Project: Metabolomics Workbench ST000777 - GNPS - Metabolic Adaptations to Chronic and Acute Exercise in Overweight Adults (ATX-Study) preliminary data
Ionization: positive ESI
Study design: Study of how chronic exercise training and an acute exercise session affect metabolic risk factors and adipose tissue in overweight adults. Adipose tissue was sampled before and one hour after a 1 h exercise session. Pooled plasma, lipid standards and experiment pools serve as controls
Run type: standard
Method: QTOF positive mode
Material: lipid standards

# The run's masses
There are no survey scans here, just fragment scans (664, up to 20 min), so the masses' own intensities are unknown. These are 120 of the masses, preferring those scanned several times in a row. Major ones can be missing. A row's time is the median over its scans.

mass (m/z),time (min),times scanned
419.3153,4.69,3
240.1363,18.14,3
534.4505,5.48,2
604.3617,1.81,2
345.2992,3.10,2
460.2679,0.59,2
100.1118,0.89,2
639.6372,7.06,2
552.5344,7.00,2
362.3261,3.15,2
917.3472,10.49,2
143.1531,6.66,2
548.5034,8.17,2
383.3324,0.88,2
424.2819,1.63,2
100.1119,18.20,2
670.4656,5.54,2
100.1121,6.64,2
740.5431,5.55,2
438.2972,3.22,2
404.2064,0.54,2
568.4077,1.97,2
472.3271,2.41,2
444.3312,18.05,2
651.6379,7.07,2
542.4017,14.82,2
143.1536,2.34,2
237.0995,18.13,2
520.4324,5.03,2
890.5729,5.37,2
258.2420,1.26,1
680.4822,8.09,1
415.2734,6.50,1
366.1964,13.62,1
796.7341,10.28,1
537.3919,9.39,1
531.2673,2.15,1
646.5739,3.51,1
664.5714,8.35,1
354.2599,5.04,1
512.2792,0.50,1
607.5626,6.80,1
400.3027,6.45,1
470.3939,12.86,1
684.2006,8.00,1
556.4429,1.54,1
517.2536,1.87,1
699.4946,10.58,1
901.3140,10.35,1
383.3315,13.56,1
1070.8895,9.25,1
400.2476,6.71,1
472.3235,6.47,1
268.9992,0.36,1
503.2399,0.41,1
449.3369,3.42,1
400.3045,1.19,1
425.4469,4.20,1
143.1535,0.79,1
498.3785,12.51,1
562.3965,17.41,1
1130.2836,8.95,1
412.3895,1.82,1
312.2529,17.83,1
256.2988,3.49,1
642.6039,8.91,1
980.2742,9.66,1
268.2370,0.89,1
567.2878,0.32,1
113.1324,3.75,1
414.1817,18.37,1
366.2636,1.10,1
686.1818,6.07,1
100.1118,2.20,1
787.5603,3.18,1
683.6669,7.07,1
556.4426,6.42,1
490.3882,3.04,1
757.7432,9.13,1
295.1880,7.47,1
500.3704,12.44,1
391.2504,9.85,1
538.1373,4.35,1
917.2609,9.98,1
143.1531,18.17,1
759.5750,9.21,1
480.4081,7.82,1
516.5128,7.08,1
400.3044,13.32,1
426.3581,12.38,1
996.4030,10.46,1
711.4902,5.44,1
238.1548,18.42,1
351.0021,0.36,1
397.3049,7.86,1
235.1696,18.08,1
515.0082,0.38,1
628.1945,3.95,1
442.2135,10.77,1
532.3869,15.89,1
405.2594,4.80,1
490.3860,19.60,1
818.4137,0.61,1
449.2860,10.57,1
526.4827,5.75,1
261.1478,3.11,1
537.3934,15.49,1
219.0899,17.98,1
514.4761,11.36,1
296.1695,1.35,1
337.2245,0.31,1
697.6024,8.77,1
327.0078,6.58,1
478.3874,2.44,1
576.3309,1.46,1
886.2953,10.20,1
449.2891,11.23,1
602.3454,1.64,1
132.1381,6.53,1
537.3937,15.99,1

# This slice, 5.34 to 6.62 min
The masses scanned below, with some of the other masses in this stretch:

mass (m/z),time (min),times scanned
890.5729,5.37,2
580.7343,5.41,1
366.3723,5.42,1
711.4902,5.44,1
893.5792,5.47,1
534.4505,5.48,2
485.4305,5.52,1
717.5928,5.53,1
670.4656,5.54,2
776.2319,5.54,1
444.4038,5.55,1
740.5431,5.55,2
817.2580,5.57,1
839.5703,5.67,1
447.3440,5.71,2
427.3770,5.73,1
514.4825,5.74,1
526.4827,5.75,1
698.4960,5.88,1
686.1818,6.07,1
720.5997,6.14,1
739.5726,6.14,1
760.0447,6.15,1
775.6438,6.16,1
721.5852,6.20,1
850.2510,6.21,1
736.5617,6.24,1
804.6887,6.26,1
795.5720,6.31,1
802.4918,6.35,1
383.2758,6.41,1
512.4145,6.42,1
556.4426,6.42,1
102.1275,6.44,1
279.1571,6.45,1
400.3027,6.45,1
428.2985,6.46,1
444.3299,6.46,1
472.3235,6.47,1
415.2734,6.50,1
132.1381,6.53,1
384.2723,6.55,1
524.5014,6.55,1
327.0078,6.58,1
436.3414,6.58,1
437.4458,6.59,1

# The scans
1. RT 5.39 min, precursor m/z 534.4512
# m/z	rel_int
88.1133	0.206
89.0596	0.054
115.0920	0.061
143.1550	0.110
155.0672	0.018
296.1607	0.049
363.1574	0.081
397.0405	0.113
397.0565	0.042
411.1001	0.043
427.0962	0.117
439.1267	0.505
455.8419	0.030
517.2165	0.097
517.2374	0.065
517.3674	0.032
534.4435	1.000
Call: Small ions: 143.1550 C8H19N2+, 89.0596 C4H9O2+, 88.1133 C5H14N+.

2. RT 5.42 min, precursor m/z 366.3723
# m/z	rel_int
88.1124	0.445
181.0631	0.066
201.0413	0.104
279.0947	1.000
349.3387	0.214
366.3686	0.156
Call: Best ion formula, uncertain: C24H48NO+. Much of the strong signal is not assigned to this ion.

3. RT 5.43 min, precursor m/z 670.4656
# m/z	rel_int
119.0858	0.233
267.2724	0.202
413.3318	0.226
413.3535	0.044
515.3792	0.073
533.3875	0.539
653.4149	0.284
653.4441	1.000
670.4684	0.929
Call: Best ion formula, uncertain: C40H64NO7+.
Assigned peaks: 119.0858: C9H11+; 653.4441: C40H61O7+; 670.4684: C40H64NO7+ (precursor)

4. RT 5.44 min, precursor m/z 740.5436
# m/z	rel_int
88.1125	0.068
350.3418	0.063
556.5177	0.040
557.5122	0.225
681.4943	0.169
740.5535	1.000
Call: Small ions: 88.1125 C5H14N+. Formula candidates: C45H74NO7+, score 0.29.

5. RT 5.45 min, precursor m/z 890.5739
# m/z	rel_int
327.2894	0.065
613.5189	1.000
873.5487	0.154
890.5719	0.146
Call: Ion C46H85NO13P+, likely [M+NH4]+ of C46H81O13P; structure open.
Assigned peaks: 327.2894: C20H39O3+; 613.5189: C40H69O4+; 873.5487: C46H82O13P+; 890.5719: C46H85NO13P+ (precursor)

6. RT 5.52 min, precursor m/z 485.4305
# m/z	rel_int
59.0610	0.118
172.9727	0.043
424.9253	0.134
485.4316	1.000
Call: Best ion formula, uncertain: C28H57N2O4+. Another ion of the same compound would help confirm this.

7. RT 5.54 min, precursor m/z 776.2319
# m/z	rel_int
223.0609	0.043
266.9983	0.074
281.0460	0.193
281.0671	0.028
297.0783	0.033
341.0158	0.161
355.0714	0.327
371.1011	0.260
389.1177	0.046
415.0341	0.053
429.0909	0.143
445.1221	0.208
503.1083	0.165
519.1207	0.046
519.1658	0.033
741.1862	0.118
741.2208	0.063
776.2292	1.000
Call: Likely siloxane background ion.

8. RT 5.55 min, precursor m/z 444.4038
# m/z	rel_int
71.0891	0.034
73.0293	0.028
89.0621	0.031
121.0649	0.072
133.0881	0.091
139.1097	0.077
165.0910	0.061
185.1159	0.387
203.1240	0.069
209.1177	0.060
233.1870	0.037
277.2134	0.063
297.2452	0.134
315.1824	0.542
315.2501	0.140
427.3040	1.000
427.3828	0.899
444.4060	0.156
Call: Best ion formula, uncertain: C26H54NO4+. Another ion of the same compound would help confirm this.

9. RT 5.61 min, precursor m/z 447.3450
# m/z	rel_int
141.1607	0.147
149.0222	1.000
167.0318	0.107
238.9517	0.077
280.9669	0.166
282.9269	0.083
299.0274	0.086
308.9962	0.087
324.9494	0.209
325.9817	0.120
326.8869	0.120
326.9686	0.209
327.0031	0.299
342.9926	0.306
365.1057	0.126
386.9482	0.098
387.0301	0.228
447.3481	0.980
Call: Ion C28H47O4+, likely [M+H]+ of C28H46O4; structure open.

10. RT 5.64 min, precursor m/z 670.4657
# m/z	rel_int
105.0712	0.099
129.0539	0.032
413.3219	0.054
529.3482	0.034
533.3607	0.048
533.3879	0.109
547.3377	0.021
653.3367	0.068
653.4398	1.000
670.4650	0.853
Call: [M+NH4]+ of C40H60O7; a weak lead is CCCCCCCCCCCCCCCCCC(=O)OCC(O)C1OC(c2ccc(C)cc2)OC2COC(c3ccc(C)cc3)OC21 or something close to it.
Assigned peaks: 105.0712: C8H9+; 653.4398: C40H61O7+; 670.4650: C40H64NO7+ (precursor)

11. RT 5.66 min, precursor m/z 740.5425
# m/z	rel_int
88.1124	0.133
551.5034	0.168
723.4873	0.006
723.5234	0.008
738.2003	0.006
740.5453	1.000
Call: Best ion formula, uncertain: C38H79NO10P+.
Assigned peaks: 551.5034: C35H67O4+; 723.5234: C38H76O10P+; 740.5453: C38H79NO10P+ (precursor)

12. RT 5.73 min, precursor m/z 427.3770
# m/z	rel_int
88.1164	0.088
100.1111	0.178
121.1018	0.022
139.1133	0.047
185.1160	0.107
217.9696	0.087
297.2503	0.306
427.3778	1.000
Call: The ion is C26H51O4+. A better scan would help confirm this.

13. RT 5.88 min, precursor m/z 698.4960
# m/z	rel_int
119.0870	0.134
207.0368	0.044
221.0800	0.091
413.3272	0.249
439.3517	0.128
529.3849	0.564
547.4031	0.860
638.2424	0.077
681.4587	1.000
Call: Formula candidates: C35H73NO10P+, score 0.19.

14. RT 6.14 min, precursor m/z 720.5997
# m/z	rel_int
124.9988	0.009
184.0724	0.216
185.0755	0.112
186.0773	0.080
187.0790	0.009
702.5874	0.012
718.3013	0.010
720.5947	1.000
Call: Formula candidates: C39H83N3O6P+, score 0.50.

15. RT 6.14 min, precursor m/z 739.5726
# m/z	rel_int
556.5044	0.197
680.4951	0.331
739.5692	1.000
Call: Ion C40H81N2NaO6P+, likely [M+Na]+ of C40H81N2O6P; structure open.
Assigned peaks: 680.4951: C37H72NNaO6P+; 739.5692: C40H81N2NaO6P+ (precursor)

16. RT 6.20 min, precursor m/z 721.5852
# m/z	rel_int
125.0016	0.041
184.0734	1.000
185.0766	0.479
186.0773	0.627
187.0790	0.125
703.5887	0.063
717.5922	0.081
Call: Ion C39H82N2O7P+, likely [M+H]+ of C39H81N2O7P; structure open.
Assigned peaks: 184.0734: C5H15NO4P+; 186.0773: C8H12NO4+

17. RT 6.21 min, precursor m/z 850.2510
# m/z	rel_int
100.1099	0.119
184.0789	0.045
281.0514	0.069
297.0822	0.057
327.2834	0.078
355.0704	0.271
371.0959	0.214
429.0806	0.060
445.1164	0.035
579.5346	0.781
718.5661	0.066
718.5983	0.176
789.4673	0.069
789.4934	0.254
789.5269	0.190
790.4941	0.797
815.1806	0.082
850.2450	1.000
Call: Likely siloxane background ion. A better scan would help confirm this.

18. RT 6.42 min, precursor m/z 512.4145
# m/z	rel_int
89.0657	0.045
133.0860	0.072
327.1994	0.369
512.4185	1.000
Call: Ion C26H58NO8+, likely [M+NH4]+ of C26H54O8; structure open.
Structure candidates for C26H54O8 [M+NH4]+, most likely first: Dodecylheptaglycol, CCCCCCCCCCCCOCCOCCOCCOCCOCCOCCOCCO: 0.15; CCCCCCCCCCC(C)OCCOCCOCCOCCOCCOCCOCCO (in silico): 0.04; other: 0.81
Assigned peaks: 133.0860: C6H13O3+; 327.1994: C14H31O8+; 512.4185: C26H58NO8+ (precursor)

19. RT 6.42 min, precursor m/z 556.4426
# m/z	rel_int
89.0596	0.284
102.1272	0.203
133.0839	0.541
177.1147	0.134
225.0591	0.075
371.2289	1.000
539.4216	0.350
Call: Small ions: 102.1272 C6H16N+, 89.0596 C4H9O2+.

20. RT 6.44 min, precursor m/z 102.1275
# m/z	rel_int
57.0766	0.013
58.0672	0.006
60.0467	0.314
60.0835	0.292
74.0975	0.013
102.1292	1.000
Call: Best ion formula, uncertain: C6H16N+.

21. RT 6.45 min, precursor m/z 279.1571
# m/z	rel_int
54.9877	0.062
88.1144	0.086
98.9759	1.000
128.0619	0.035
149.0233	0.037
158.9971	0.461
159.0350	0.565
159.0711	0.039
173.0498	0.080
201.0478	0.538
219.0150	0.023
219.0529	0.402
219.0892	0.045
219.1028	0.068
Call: Probably not a sample metabolite as such: calcium adduct ion, CaC10H27N2O4+.

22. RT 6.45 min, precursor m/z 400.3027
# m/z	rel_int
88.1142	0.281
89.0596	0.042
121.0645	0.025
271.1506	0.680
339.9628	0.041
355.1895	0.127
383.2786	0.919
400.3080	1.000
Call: Best ion formula, uncertain: C22H42NO5+. A better scan would help confirm this.

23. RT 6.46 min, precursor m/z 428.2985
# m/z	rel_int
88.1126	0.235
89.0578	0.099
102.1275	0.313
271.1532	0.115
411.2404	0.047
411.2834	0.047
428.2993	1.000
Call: Small ions: 102.1275 C6H16N+, 88.1126 C5H14N+.

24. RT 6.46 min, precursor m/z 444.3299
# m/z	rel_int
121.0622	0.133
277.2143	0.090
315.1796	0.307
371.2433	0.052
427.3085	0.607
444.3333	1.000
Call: Tentatively CC(C)(C)CC(C)(C)c1ccc(OCCOCCOCCOCCOCCO)cc1 (C24H42O6, [M+NH4]+). A better scan would help confirm this.
Structure candidates for C24H42O6 [M+NH4]+, most likely first: CC(C)(C)CC(C)(C)c1ccc(OCCOCCOCCOCCOCCO)cc1: 0.59; other: 0.41
Assigned peaks: 315.1796: C16H27O6+; 371.2433: C20H35O6+; 427.3085: C24H43O6+; 444.3333: C24H46NO6+ (precursor)

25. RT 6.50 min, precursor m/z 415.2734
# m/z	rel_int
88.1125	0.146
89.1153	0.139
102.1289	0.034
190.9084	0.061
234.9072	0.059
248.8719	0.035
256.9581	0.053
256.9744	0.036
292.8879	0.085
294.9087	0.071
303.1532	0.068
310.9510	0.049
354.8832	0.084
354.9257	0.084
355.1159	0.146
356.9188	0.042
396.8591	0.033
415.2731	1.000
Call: Small ions: 102.1289 C6H16N+, 88.1125 C5H14N+.

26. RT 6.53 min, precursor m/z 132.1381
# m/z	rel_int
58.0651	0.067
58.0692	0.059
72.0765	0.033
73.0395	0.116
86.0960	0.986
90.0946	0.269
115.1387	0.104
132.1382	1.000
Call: The ion is C7H18NO+. Likely class: Organonitrogen compounds.
Structure candidates for C7H17NO [M+H]+, most likely first: N-methyl-N-propylpropan-1-amine oxide, CCC[N+](C)([O-])CCC (in silico): 0.14; N,N-diethylpropan-1-amine oxide, CCC[N+]([O-])(CC)CC (in silico): 0.03; other: 0.83
Assigned peaks: 58.0651: C3H8N+; 86.0960: C5H12N+; 132.1382: C7H18NO+ (precursor)

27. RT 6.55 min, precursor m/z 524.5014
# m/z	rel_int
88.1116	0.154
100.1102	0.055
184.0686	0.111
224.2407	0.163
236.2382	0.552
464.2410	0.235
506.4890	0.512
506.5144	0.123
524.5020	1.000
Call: Best ion formula, uncertain: C33H66NO3+. Another ion of the same compound would help confirm this.

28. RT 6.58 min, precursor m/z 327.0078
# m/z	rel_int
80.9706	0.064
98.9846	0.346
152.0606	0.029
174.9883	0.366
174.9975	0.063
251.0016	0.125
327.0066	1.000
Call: Best ion formula, uncertain: C9H19Cl3O4P+.

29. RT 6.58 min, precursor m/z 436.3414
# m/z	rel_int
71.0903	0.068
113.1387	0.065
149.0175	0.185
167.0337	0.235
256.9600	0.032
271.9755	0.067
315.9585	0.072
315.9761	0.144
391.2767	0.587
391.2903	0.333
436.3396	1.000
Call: The ion is C26H46NO4+. A better scan would help confirm this.

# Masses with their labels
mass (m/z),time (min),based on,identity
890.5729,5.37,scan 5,probably C46H81O13P [M+NH4]+
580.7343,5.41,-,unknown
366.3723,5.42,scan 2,tentatively C24H48NO+ (the spectrum may be mixed)
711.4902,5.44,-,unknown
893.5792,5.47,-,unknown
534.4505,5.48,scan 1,unknown
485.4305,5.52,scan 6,tentatively C28H57N2O4+
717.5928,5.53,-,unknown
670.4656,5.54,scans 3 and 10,"tentatively CCCCCCCCCCCCCCCCCC(=O)OCC(O)C1OC(c2ccc(C)cc2)OC2COC(c3ccc(C)cc3)OC21 or an isomer, C40H60O7 [M+NH4]+, usually a lab contaminant"
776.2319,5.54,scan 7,probably a siloxane background ion
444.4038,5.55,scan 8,tentatively C26H54NO4+
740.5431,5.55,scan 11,tentatively C38H79NO10P+
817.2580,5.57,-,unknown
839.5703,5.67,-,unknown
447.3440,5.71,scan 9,probably C28H46O4 [M+H]+
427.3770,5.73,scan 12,probably C26H51O4+
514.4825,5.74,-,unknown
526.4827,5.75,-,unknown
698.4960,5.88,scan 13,unknown
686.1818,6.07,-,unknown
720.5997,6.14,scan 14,unknown
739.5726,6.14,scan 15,probably C40H81N2O6P [M+Na]+
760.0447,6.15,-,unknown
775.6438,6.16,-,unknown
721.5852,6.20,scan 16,probably C39H81N2O7P [M+H]+
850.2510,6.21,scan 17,probably a siloxane background ion
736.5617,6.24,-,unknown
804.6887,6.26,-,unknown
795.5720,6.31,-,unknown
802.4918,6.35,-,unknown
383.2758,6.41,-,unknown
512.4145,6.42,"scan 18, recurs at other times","probably C26H54O8 [M+NH4]+ (perhaps background, or a peak's tail)"
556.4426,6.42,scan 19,unknown
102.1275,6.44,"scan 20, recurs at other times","tentatively C6H16N+ (perhaps background, or a peak's tail)"
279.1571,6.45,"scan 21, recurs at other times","probably a calcium adduct ion (perhaps background, or a peak's tail)"
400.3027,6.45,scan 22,tentatively C22H42NO5+
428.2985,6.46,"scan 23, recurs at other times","unknown (perhaps background, or a peak's tail)"
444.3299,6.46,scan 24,"tentatively CC(C)(C)CC(C)(C)c1ccc(OCCOCCOCCOCCOCCO)cc1, C24H42O6 [M+NH4]+, usually a lab contaminant"
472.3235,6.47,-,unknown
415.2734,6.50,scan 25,unknown
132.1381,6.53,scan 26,C7H18NO+
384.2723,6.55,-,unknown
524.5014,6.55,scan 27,tentatively C33H66NO3+
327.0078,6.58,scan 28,tentatively C9H19Cl3O4P+
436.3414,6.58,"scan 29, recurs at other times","probably C26H46NO4+ (perhaps background, or a peak's tail)"
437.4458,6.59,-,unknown